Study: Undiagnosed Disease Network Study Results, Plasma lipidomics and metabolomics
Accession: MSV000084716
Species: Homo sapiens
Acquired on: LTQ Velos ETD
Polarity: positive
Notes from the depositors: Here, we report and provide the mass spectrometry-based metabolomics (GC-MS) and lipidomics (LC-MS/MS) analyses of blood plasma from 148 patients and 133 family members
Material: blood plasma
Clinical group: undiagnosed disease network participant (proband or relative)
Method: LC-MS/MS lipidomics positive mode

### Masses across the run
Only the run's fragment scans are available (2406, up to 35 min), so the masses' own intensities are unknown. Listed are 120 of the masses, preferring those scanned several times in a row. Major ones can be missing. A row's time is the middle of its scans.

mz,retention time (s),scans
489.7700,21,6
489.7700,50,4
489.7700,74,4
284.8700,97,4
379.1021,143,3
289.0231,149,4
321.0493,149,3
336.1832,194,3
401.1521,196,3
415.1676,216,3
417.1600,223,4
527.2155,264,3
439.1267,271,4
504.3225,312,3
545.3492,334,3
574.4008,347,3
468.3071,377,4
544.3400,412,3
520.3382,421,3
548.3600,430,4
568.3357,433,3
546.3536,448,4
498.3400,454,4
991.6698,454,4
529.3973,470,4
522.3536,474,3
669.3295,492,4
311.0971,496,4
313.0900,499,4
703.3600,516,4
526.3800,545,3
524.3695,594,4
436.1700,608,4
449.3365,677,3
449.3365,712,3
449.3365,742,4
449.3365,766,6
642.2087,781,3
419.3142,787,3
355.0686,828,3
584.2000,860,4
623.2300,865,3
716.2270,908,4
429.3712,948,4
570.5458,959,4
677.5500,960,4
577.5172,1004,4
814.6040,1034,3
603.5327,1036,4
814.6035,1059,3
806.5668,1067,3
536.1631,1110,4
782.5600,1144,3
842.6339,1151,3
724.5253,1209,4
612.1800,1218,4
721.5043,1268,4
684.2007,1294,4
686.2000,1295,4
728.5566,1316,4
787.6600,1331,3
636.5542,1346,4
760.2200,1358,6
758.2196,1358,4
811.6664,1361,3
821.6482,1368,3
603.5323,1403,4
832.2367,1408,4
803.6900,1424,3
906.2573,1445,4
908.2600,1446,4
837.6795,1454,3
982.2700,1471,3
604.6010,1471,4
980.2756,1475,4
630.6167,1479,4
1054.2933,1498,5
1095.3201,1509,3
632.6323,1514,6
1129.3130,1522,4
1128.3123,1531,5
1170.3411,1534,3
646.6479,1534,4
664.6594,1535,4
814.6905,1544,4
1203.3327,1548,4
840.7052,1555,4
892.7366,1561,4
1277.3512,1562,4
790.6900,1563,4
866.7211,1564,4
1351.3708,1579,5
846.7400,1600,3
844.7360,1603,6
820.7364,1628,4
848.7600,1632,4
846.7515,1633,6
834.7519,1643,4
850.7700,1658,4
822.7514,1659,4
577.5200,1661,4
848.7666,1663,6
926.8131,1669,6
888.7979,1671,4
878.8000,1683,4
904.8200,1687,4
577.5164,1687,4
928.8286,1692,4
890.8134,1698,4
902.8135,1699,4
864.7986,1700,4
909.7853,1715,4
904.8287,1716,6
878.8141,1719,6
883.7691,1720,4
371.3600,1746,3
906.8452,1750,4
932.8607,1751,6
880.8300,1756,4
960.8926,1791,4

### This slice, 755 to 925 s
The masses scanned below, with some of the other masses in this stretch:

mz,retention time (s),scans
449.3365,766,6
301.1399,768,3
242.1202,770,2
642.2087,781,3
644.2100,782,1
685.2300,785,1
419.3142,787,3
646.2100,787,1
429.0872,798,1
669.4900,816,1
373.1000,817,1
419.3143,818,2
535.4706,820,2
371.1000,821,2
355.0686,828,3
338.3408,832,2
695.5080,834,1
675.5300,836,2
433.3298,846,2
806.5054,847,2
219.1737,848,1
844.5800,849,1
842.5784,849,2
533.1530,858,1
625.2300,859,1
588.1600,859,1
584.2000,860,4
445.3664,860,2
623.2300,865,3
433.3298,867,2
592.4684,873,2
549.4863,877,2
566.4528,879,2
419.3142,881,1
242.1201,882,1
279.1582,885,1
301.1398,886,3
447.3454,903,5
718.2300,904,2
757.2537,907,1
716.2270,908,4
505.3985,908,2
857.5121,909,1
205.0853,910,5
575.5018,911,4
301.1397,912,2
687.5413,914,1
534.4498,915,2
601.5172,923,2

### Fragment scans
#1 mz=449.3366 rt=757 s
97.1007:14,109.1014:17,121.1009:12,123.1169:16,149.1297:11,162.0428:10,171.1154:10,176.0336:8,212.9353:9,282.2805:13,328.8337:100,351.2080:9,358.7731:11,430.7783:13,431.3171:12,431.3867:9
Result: Tentative composition C26H45N2O4+. A better scan would help confirm this.

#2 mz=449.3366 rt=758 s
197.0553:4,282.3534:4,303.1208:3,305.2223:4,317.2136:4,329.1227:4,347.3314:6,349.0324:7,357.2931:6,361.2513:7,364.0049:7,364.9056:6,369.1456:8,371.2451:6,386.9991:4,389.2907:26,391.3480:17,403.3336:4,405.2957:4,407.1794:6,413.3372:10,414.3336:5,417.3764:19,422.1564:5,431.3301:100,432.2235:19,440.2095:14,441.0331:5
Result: Tentative composition C26H45N2O4+. A better scan would help confirm this.

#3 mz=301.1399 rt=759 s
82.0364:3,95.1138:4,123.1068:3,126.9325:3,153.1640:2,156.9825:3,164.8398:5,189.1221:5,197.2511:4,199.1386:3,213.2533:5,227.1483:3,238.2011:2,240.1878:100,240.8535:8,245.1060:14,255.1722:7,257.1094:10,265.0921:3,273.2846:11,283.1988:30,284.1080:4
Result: Tentative composition C16H22NaO4+. A better scan would help confirm this.

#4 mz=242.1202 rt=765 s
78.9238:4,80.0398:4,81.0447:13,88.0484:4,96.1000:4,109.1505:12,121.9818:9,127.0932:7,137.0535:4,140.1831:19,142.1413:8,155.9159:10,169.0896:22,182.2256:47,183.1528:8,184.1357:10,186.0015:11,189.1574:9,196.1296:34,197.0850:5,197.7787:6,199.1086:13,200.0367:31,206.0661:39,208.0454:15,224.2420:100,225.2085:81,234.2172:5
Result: Tentative composition C12H20NO2S+. A better scan would help confirm this. Much of the strong signal is not assigned to this ion.

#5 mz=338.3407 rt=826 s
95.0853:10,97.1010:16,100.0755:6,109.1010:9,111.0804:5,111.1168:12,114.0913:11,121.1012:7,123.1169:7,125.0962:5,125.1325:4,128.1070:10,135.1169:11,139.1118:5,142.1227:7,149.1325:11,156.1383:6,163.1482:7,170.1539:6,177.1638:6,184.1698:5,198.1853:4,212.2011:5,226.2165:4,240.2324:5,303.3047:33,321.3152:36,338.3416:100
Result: The precursor loses H3N (ammonia) to 321.3152. C22H43NO, seen as [M+H]+: FA 22:1 amide. Belongs to fatty acid amide.

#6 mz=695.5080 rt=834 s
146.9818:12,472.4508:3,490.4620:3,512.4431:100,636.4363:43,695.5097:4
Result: Assigned ions: 636.4363 C34H64NNaO6P+, 146.9818 C2H5NaO4P+. C37H73N2NaO6P+; most likely C37H73N2O6P as [M+Na]+. No structure assigned. Class: Sphingolipids.

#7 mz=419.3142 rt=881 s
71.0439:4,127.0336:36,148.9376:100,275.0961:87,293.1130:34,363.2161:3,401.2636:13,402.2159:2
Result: Composition C26H43O4+; not identified further. A better scan would help confirm this. Much of the strong signal is not assigned to this ion.

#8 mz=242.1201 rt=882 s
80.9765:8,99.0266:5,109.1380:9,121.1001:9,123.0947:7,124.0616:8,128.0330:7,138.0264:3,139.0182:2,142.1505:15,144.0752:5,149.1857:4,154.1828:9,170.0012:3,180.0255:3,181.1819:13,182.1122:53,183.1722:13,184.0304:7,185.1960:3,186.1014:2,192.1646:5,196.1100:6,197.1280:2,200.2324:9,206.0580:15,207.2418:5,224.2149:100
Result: Tentative composition C12H20NO2S+. A better scan would help confirm this. Much of the strong signal is not assigned to this ion.

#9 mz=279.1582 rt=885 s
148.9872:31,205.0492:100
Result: Composition C16H23O4+; not identified further. A better scan would help confirm this. Much of the strong signal is not assigned to this ion.

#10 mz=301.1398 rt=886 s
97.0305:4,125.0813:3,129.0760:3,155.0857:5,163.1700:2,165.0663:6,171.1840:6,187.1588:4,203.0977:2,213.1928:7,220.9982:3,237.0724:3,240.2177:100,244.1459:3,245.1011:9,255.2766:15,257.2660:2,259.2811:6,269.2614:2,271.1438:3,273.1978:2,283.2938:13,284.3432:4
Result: Tentative composition C16H22NaO4+. A better scan would help confirm this.

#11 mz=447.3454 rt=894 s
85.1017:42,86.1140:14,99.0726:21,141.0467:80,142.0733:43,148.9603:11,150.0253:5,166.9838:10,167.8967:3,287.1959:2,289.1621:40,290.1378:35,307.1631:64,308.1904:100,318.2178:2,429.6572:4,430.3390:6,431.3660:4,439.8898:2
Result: Tentative composition C28H47O4+. A better scan would help confirm this. Much of the strong signal is not assigned to this ion.

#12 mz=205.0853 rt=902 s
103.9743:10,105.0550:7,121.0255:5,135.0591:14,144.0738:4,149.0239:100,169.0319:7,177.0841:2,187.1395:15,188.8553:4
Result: Assigned product ions: 149.0239 C8H5O3+, 105.0550 C4H9O3+. Tentative composition C12H13O3+.

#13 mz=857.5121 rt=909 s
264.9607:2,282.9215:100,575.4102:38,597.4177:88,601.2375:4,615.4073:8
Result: Composition C43H79NaO13P+; not identified further. A better scan would help confirm this.

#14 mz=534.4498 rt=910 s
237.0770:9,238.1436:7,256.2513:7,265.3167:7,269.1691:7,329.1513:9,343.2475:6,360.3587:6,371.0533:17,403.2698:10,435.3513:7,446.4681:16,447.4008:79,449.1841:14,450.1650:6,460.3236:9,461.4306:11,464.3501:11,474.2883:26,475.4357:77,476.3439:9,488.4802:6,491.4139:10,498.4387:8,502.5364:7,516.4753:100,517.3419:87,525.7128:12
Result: Tentative composition C33H60NO4+. A better scan would help confirm this. Much of the strong signal is not assigned to this ion.

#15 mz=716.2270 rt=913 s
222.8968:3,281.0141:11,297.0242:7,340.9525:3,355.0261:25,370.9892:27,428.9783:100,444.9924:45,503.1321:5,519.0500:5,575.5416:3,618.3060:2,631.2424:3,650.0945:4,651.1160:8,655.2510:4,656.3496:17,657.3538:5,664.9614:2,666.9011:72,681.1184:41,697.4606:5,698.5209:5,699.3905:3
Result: Reads as siloxane background ion. A better scan would help confirm this.

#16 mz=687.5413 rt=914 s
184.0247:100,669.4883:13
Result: Composition C38H76N2O6P+; not identified further. A better scan would help confirm this.

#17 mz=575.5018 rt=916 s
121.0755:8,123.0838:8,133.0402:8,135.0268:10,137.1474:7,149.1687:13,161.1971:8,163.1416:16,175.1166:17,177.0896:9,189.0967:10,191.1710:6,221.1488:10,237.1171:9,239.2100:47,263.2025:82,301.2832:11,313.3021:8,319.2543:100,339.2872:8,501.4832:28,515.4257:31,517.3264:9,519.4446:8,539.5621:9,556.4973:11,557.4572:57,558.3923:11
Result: Tentative composition C37H67O4+. A better scan would help confirm this.

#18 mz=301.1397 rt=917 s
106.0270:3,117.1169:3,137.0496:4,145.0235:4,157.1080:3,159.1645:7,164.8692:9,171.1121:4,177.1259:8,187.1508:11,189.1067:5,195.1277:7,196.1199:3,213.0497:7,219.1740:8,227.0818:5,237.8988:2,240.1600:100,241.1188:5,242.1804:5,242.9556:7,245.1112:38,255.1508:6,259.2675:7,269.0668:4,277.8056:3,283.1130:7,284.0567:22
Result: Composition C16H22NaO4+; not identified further. This ion alone may not settle the call.

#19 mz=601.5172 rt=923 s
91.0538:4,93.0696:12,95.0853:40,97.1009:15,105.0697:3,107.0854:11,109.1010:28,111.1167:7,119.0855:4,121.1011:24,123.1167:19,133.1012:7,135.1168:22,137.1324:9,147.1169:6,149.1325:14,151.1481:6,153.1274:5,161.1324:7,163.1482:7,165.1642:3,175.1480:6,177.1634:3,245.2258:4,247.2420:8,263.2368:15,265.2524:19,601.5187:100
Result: Fragment formulas: 109.1010 C8H13+, 95.0853 C7H11+. C39H69O4+; most likely C39H70O5 as [M+H-H2O]+. No structure assigned.

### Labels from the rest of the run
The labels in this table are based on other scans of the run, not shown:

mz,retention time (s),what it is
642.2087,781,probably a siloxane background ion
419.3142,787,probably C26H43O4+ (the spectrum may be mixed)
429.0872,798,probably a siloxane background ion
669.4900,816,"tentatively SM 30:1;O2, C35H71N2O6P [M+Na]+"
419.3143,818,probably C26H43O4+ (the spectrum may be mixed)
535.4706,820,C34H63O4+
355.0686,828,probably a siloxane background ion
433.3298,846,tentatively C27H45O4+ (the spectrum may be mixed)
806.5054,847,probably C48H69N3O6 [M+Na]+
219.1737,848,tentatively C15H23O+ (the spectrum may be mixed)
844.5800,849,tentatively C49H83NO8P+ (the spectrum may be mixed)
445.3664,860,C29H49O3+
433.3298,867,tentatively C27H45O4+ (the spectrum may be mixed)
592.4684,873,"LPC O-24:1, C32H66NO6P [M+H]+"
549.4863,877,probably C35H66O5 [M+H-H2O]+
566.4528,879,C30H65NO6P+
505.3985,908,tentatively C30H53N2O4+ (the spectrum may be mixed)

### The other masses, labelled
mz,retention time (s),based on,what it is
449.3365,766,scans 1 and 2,tentatively C26H45N2O4+
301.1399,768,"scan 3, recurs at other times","tentatively C16H22NaO4+ (perhaps background, or a peak's tail)"
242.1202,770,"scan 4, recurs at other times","tentatively C12H20NO2S+ (the spectrum may be mixed) (perhaps background, or a peak's tail)"
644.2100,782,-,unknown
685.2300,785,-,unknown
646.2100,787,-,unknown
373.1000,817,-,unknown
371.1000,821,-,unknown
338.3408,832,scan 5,"putatively FA 22:1 amide, C22H43NO [M+H]+, usually a lab contaminant"
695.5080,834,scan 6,probably C37H73N2O6P [M+Na]+
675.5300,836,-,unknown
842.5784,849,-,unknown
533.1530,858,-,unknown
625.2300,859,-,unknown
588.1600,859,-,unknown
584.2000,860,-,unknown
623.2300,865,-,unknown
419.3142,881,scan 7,probably C26H43O4+ (the spectrum may be mixed)
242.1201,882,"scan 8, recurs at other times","tentatively C12H20NO2S+ (the spectrum may be mixed) (perhaps background, or a peak's tail)"
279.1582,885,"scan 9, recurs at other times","probably C16H23O4+ (the spectrum may be mixed) (perhaps background, or a peak's tail)"
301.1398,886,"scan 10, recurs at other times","tentatively C16H22NaO4+ (perhaps background, or a peak's tail)"
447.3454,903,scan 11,tentatively C28H47O4+ (the spectrum may be mixed)
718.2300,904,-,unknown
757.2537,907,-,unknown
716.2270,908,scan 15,probably a siloxane background ion
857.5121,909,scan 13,probably C43H79NaO13P+
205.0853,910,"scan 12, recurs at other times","tentatively C12H13O3+ (perhaps background, or a peak's tail)"
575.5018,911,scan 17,tentatively C37H67O4+
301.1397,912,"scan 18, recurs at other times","probably C16H22NaO4+ (perhaps background, or a peak's tail)"
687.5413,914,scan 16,probably C38H76N2O6P+
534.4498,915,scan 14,tentatively C33H60NO4+ (the spectrum may be mixed)
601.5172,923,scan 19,probably C39H70O5 [M+H-H2O]+